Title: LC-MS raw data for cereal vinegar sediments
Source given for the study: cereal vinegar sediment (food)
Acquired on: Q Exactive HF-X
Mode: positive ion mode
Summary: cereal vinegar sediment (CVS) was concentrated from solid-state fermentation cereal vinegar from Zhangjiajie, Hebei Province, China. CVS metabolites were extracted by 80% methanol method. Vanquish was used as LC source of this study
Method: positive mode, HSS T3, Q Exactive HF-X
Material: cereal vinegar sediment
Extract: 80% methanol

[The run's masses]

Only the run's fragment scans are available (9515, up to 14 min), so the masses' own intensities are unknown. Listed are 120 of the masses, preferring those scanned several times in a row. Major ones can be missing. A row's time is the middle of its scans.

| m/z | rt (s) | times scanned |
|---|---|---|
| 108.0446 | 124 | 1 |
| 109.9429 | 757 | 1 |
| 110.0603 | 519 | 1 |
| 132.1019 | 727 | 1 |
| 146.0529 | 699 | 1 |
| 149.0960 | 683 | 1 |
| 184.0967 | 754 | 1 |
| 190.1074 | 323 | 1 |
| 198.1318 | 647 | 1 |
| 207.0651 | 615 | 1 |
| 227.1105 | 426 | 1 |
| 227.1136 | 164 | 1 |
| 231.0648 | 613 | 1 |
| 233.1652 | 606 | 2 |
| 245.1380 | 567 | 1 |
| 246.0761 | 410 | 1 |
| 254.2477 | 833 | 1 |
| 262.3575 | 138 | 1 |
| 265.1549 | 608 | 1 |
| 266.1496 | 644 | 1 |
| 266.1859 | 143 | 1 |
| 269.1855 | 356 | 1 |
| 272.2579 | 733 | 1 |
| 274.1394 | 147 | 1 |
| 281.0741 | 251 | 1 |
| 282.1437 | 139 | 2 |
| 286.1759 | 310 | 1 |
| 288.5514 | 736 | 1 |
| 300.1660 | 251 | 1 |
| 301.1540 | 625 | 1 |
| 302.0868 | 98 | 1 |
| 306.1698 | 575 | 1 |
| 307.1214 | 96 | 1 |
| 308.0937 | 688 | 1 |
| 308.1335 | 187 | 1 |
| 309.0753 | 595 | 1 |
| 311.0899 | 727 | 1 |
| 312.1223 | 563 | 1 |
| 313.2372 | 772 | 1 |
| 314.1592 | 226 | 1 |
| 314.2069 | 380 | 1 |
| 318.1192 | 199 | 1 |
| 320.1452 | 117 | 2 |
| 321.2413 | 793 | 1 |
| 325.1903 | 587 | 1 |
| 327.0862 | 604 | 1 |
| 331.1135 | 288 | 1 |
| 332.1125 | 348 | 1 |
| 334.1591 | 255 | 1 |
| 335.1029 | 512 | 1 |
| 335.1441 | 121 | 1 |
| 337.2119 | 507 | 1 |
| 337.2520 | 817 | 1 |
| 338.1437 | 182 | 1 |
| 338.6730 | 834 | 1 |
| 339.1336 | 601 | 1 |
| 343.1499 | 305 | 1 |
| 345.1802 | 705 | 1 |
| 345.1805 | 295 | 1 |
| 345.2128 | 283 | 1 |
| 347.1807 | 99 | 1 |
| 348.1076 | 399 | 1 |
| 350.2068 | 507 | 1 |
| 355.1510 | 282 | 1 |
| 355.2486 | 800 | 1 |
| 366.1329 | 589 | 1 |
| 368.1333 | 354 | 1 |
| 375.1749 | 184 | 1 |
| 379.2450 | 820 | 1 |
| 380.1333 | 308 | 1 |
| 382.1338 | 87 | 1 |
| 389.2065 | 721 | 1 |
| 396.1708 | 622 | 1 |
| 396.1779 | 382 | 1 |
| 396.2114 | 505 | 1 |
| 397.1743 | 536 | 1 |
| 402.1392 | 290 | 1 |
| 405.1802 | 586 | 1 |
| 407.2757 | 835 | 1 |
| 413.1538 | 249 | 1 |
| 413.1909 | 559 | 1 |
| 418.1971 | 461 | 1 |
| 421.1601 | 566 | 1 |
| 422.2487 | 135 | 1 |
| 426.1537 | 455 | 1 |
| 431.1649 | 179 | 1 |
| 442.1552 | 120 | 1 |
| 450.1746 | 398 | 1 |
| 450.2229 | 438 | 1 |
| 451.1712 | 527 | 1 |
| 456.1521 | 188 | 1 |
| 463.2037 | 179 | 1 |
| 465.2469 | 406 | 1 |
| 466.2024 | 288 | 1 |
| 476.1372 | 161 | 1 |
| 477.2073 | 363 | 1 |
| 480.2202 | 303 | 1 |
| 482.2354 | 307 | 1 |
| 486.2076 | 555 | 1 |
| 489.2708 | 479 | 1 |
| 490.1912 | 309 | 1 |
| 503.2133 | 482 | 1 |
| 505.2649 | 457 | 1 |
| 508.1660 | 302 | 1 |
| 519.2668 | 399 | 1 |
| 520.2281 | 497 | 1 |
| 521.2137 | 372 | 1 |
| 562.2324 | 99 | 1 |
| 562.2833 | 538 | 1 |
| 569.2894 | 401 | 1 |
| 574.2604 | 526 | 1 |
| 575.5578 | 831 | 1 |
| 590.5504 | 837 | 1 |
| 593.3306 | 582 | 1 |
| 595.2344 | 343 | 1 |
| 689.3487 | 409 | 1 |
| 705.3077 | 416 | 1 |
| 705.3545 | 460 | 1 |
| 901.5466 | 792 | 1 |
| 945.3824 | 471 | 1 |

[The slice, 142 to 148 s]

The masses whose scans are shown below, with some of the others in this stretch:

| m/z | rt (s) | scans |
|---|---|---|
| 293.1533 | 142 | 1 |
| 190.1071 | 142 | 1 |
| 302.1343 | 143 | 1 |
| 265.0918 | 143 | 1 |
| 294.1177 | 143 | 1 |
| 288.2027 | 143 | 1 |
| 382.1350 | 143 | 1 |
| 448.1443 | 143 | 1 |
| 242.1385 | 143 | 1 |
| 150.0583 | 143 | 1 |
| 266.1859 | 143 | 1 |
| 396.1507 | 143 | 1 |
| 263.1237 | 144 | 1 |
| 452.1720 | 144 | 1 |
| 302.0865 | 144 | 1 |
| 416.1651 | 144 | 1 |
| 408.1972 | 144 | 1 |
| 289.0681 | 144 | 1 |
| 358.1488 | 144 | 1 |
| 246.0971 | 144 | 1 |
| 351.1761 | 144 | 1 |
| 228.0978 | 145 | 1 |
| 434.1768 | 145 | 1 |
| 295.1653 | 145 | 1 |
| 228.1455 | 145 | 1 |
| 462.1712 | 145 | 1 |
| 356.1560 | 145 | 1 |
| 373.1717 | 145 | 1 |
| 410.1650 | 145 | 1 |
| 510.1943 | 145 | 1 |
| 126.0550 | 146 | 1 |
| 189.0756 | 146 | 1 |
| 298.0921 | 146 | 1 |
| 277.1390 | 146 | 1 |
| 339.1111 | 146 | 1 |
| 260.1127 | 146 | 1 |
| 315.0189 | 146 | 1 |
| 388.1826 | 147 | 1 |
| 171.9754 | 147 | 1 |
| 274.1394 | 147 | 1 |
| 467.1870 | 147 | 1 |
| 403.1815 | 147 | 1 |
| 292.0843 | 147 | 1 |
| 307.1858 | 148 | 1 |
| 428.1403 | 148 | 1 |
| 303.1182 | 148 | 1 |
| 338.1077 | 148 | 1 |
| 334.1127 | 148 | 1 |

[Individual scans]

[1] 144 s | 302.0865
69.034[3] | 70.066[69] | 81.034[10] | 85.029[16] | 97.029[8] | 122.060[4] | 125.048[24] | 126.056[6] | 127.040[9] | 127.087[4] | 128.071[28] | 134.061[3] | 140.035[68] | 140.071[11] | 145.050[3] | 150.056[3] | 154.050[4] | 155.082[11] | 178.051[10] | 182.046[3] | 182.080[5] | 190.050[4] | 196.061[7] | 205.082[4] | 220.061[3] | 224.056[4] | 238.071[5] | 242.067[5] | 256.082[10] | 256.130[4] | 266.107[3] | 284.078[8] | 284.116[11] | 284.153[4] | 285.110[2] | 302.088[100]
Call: Composition C12H16NO8+; not identified further. Confidence 0.98.
Peaks: 69.034: C4H5O+ | 70.066: C4H8N+ | 81.034: C5H5O+ | 85.029: C4H5O2+ | 97.029: C5H5O2+ | 122.060: C7H8NO+ | 125.048: C6H7NO2+• | 126.056: C6H8NO2+ | 127.040: C6H7O3+ | 128.071: C6H10NO2+ | 134.061: C8H8NO+ | 140.035: C6H6NO3+ | 140.071: C7H10NO2+ | 150.056: C8H8NO2+ | 154.050: C7H8NO3+ | 178.051: C9H8NO3+ | 190.050: C10H8NO3+ | 196.061: C9H10NO4+ | 224.056: C10H10NO5+ loss of C2H6O3 | 242.067: C10H12NO6+ loss of C2H4O2 | 256.082: C11H14NO6+ loss of CH2O2 | 284.078: C12H14NO7+ loss of H2O | 302.088: C12H16NO8+ precursor

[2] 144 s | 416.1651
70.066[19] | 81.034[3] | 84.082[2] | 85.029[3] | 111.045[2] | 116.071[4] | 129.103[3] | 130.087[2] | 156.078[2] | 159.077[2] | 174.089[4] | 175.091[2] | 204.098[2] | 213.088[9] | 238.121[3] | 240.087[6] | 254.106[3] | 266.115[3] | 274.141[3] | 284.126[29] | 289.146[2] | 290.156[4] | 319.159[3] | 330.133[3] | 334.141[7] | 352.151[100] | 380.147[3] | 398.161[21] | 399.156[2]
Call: Neutral losses: CH2O2 + H2O to 352.151. Fragments with one fitting formula: 70.066 C4H8N+.

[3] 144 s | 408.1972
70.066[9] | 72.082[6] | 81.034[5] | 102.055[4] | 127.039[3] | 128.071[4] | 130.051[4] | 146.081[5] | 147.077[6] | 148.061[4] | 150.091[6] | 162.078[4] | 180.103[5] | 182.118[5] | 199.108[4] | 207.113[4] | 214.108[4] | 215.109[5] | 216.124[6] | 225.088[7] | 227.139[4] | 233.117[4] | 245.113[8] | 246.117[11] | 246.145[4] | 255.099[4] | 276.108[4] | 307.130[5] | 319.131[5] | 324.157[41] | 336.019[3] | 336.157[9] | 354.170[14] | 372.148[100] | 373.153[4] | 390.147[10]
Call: Tentative composition C16H30N3O9+. This ion alone may not settle the call. Some main peaks are unassigned, so the spectrum may be mixed.

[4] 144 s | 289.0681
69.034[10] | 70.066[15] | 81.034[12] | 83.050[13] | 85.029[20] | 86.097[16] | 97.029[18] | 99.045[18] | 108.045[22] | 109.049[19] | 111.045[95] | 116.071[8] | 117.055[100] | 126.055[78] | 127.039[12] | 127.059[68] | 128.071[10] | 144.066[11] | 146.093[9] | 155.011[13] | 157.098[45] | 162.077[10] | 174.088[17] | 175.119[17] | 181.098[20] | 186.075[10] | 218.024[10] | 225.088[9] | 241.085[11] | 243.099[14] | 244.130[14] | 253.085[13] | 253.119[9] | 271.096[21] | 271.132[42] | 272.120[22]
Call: Fragments with one fitting formula: 157.098 C7H13N2O2+, 146.093 C5H12N3O2+, 144.066 C6H10NO3+, 128.071 C6H10NO2+, 127.039 C6H7O3+, 126.055 C6H8NO2+, 117.055 C5H9O3+, 116.071 C5H10NO2+, 111.045 C6H7O2+, 99.045 C5H7O2+, 97.029 C5H5O2+, 86.097 C5H12N+, 85.029 C4H5O2+, 83.050 C5H7O+, 81.034 C5H5O+, 70.066 C4H8N+, 69.034 C4H5O+.

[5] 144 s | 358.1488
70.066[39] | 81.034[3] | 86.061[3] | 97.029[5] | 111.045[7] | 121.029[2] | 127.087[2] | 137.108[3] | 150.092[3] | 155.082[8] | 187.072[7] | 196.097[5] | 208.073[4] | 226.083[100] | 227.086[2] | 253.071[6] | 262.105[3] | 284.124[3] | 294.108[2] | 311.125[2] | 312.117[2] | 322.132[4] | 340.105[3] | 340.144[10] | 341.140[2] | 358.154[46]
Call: Fragments with one fitting formula: 155.082 C7H11N2O2+, 111.045 C6H7O2+, 70.066 C4H8N+.

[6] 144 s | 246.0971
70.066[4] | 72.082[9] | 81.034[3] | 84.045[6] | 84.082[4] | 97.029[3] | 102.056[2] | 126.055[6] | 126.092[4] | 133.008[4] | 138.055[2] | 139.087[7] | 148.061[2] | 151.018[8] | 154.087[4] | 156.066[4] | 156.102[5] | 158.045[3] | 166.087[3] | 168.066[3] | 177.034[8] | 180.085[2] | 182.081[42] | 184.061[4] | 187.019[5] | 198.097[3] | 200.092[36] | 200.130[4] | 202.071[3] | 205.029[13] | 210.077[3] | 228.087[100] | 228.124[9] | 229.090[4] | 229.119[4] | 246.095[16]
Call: Likely formula C10H15NO6 ([M+H]+, ion C10H16NO6+). Confidence 0.93. Class: Carboxylic acids and derivatives.
Peaks: 70.066: C4H8N+ | 72.082: C4H10N+ | 84.045: C4H6NO+ | 84.082: C5H10N+ | 126.055: C6H8NO2+ | 156.102: C8H14NO2+ loss of C2H2O4 | 182.081: C9H12NO3+ loss of CH2O2 + H2O | 184.061: C8H10NO4+ loss of C2H6O2 | 200.092: C9H14NO4+ loss of CH2O2 | 228.087: C10H14NO5+ loss of H2O

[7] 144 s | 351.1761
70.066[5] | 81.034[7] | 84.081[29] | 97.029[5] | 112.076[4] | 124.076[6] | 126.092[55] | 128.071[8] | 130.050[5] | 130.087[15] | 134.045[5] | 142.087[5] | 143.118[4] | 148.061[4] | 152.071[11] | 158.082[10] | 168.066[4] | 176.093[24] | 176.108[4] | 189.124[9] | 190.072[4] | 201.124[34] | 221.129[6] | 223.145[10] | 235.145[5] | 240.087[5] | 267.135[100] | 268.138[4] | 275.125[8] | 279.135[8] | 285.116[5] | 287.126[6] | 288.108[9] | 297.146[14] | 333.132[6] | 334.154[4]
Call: Likely formula C14H26N2O8 ([M+H]+, ion C14H27N2O8+). Confidence 0.98.
Peaks: 70.066: C4H8N+ | 81.034: C5H5O+ | 84.081: C5H10N+ | 97.029: C5H5O2+ | 124.076: C7H10NO+ | 126.092: C7H12NO+ | 128.071: C6H10NO2+ | 130.050: C5H8NO3+ | 130.087: C6H12NO2+ | 134.045: C4H8NO4+ | 142.087: C7H12NO2+ | 143.118: C7H15N2O+ | 152.071: C8H10NO2+ | 158.082: C7H12NO3+ | 176.093: C7H14NO4+ | 189.124: C8H17N2O3+ | 201.124: C9H17N2O3+ | 221.129: C12H17N2O2+ | 223.145: C12H19N2O2+ | 235.145: C13H19N2O2+ | 267.135: C13H19N2O4+ | 275.125: C11H19N2O6+ loss of C3H8O2 | 279.135: C14H19N2O4+ | 287.126: C12H19N2O6+ | 288.108: C12H18NO7+ | 297.146: C14H21N2O5+ loss of 3 H2O

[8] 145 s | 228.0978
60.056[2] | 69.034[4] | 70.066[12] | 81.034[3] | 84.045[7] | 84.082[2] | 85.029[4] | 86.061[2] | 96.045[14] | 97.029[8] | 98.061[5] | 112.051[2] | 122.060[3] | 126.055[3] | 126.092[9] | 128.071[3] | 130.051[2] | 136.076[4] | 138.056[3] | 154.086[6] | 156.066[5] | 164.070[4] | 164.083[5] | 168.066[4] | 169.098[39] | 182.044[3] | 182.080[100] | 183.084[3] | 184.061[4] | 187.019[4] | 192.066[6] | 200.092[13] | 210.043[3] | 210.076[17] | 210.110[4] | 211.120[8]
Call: Tentative composition C9H14N3O4+.

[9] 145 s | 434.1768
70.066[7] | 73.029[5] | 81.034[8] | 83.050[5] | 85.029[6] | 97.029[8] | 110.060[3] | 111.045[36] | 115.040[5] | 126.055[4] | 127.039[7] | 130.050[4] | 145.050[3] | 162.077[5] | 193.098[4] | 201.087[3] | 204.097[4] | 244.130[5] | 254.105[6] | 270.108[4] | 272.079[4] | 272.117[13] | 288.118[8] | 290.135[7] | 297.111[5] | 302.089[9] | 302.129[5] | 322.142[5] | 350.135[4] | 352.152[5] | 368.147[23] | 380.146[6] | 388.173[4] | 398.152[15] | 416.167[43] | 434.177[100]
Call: Tentative composition C17H28N3O10+. Confidence 0.72.
Peaks: 70.066: C4H8N+ | 73.029: C3H5O2+ | 81.034: C5H5O+ | 83.050: C5H7O+ | 85.029: C4H5O2+ | 97.029: C5H5O2+ | 110.060: C6H8NO+ | 111.045: C6H7O2+ | 115.040: C5H7O3+ | 126.055: C6H8NO2+ | 127.039: C6H7O3+ | 130.050: C5H8NO3+ | 145.050: C6H9O4+ | 162.077: C6H12NO4+ | 193.098: C10H13N2O2+ | 201.087: C8H13N2O4+ | 244.130: C10H18N3O4+ | 254.105: C15H14N2O2+• | 272.117: C15H16N2O3+• | 290.135: C11H20N3O6+ | 302.089: C12H16NO8+ | 302.129: C16H18N2O4+• | 322.142: C15H20N3O5+ | 350.135: C16H20N3O6+ | 352.152: C16H22N3O6+ | 368.147: C16H22N3O7+ | 380.146: C17H22N3O7+ loss of 3 H2O | 388.173: C16H26N3O8+ loss of CH2O2 | 416.167: C17H26N3O9+ loss of H2O | 434.177: C17H28N3O10+ precursor

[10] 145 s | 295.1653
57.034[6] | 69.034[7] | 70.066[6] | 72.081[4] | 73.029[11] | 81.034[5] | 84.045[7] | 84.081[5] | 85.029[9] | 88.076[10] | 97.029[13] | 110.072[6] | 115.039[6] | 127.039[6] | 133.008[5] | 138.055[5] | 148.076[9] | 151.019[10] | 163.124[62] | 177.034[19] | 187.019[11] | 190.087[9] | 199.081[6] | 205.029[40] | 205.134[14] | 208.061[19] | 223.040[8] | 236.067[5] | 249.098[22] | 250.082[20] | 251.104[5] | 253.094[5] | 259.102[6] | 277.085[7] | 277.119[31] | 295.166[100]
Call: Neutral losses: C5H8O4 to 163.124. Fragments with one fitting formula: 163.124 C10H15N2+, 138.055 C7H8NO2+, 127.039 C6H7O3+, 115.039 C5H7O3+, 110.072 C5H8N3+, 97.029 C5H5O2+, 88.076 C4H10NO+, 85.029 C4H5O2+, 84.081 C5H10N+, 84.045 C4H6NO+, 81.034 C5H5O+, 73.029 C3H5O2+, 72.081 C4H10N+, 70.066 C4H8N+, 69.034 C4H5O+.

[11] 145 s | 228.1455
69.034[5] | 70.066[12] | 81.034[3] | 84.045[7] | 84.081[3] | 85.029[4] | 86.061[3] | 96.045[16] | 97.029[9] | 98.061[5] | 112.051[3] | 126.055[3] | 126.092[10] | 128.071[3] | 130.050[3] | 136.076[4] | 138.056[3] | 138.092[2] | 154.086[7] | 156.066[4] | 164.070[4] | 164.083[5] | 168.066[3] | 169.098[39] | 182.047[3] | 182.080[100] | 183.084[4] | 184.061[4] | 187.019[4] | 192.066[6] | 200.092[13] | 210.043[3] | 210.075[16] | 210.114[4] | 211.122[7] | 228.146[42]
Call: Tentative composition C9H18N5O2+. This spectrum alone may not be enough to confirm it. Confidence 0.81.
Peaks: 69.034: C4H5O+ | 70.066: C4H8N+ | 84.045: C4H6NO+ | 85.029: C4H5O2+ | 96.045: C5H6NO+ | 97.029: C5H5O2+ | 98.061: C5H8NO+ | 126.092: C7H12NO+ | 164.083: C8H10N3O+ | 169.098: C8H13N2O2+ loss of CH5N3 | 182.080: C7H10N4O2+• | 228.146: C9H18N5O2+ precursor

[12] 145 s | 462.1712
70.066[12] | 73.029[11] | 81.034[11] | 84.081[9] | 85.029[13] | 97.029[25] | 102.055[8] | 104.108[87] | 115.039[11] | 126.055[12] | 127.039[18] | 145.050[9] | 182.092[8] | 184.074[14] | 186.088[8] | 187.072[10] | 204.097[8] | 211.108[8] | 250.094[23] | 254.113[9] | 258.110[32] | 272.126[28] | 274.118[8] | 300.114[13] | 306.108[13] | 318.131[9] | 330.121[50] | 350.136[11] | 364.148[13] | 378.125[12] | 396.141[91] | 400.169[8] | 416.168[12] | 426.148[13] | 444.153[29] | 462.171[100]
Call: Neutral losses: CH2O2 to 416.168. Fragments with one fitting formula: 145.050 C6H9O4+, 127.039 C6H7O3+, 115.039 C5H7O3+, 104.108 C5H14NO+, 102.055 C4H8NO2+, 97.029 C5H5O2+, 85.029 C4H5O2+, 84.081 C5H10N+, 81.034 C5H5O+, 73.029 C3H5O2+, 70.066 C4H8N+.

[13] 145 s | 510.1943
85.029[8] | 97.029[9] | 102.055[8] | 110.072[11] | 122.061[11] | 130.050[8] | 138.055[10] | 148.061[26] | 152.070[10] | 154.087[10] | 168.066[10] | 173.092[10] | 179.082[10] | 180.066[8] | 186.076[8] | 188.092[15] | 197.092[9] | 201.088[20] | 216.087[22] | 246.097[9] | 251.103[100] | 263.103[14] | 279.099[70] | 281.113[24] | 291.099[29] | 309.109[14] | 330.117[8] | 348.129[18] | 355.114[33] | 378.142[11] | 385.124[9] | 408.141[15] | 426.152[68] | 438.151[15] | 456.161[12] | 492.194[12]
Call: Fragments with one fitting formula: 173.092 C7H13N2O3+, 154.087 C8H12NO2+, 130.050 C5H8NO3+, 122.061 C7H8NO+, 110.072 C5H8N3+, 102.055 C4H8NO2+, 97.029 C5H5O2+, 85.029 C4H5O2+.

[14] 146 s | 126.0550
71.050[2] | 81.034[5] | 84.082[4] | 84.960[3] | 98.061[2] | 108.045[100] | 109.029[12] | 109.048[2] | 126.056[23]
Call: Composition C6H8NO2+; not identified further. Confidence 1.00.
Peaks: 81.034: C5H5O+ loss of CH3NO | 108.045: C6H6NO+ loss of H2O | 109.029: C6H5O2+ loss of NH3 | 126.056: C6H8NO2+ precursor

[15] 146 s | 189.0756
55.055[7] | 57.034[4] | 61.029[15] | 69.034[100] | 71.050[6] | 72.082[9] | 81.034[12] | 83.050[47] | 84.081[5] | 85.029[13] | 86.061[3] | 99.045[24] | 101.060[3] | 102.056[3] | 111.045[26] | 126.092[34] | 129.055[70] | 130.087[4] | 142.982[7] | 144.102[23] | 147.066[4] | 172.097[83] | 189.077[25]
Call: Composition C8H13O5+; not identified further. Confidence 1.00.
Peaks: 55.055: C4H7+ | 57.034: C3H5O+ | 61.029: C2H5O2+ | 69.034: C4H5O+ | 71.050: C4H7O+ | 81.034: C5H5O+ | 83.050: C5H7O+ | 85.029: C4H5O2+ | 99.045: C5H7O2+ loss of C3H6O3 | 111.045: C6H7O2+ loss of C2H6O3 | 129.055: C6H9O3+ loss of C2H4O2 | 147.066: C6H11O4+ loss of C2H2O | 189.077: C8H13O5+ precursor

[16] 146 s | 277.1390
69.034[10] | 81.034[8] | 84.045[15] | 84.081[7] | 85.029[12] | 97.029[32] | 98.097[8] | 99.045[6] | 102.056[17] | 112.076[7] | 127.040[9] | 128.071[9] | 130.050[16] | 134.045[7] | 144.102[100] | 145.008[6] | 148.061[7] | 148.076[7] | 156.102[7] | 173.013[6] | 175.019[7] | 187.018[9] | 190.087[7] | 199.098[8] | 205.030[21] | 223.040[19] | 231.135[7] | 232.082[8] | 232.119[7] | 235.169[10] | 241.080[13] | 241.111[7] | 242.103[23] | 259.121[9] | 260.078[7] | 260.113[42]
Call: Tentative composition C11H21N2O6+. Confidence 0.89.
Peaks: 69.034: C4H5O+ | 81.034: C5H5O+ | 84.045: C4H6NO+ | 84.081: C5H10N+ | 85.029: C4H5O2+ | 97.029: C5H5O2+ | 98.097: C6H12N+ | 99.045: C5H7O2+ | 102.056: C4H8NO2+ | 112.076: C6H10NO+ | 127.040: C6H7O3+ | 128.071: C6H10NO2+ | 130.050: C5H8NO3+ | 134.045: C4H8NO4+ | 144.102: C7H14NO2+ | 148.061: C5H10NO4+ | 148.076: C9H10NO+ | 156.102: C8H14NO2+ | 199.098: C10H15O4+ loss of CH6N2O2 | 231.135: C10H19N2O4+ loss of CH2O2 | 232.082: C9H14NO6+ loss of C2H7N | 232.119: C10H18NO5+ loss of CH3NO | 242.103: C11H16NO5+ loss of H2O + NH3 | 260.113: C11H18NO6+ loss of NH3

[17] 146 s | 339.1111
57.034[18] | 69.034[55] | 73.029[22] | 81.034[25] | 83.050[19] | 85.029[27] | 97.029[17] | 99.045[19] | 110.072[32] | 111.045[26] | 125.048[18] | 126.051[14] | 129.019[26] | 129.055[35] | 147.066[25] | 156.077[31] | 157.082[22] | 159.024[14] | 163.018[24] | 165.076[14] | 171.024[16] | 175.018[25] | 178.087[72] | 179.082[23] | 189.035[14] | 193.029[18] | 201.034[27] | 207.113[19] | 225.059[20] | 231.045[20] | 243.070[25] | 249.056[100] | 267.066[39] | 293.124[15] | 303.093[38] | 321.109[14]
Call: Composition C12H20NO10+; not identified further. The selected precursor is its M+1 isotope peak.

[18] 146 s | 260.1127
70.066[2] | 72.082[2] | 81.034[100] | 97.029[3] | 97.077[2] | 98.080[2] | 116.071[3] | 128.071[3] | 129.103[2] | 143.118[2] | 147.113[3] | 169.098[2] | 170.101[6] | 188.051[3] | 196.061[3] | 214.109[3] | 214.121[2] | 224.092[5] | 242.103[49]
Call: Composition C11H18NO6+; not identified further. Confidence 1.00. Class: Organooxygen compounds.
Peaks: 81.034: C5H5O+ | 224.092: C11H14NO4+ loss of 2 H2O | 242.103: C11H16NO5+ loss of H2O

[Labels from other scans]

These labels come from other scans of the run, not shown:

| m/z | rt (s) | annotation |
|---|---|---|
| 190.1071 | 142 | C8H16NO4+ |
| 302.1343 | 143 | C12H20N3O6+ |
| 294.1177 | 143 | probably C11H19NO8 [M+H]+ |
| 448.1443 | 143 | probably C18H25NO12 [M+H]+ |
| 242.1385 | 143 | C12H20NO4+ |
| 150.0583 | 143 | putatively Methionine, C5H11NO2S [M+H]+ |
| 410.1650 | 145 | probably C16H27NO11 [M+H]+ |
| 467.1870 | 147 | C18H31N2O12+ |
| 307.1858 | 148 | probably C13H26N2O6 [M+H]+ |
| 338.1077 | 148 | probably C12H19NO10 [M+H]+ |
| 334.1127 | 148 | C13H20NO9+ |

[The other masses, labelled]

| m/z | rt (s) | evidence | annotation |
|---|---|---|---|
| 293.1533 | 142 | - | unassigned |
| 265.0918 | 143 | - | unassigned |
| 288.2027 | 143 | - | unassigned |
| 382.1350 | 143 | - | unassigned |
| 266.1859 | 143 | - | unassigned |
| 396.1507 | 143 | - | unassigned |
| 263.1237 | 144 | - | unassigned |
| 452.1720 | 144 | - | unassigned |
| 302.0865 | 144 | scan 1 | C12H16NO8+ |
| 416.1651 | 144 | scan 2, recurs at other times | unassigned (perhaps background, or a peak's tail) |
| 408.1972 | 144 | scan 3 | tentatively C16H30N3O9+ (the spectrum may be mixed) |
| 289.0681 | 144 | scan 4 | unassigned |
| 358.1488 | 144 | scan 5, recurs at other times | unassigned (perhaps background, or a peak's tail) |
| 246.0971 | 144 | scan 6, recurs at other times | probably C10H15NO6 [M+H]+ (perhaps background, or a peak's tail) |
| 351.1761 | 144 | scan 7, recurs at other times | probably C14H26N2O8 [M+H]+ (perhaps background, or a peak's tail) |
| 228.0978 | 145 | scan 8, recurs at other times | tentatively C9H14N3O4+ (perhaps background, or a peak's tail) |
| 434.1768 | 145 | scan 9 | tentatively C17H28N3O10+ |
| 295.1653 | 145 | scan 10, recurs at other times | unassigned (perhaps background, or a peak's tail) |
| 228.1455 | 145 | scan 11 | tentatively C9H18N5O2+ |
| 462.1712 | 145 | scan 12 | unassigned |
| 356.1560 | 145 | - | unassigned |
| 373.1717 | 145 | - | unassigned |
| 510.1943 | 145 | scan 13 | unassigned |
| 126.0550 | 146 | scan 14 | C6H8NO2+ |
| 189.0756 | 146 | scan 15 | C8H13O5+ |
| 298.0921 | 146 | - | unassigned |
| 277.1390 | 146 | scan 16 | tentatively C11H21N2O6+ |
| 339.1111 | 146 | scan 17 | perhaps an isotope peak of C12H20NO10+ |
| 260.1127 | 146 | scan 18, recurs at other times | C11H18NO6+ (perhaps background, or a peak's tail) |
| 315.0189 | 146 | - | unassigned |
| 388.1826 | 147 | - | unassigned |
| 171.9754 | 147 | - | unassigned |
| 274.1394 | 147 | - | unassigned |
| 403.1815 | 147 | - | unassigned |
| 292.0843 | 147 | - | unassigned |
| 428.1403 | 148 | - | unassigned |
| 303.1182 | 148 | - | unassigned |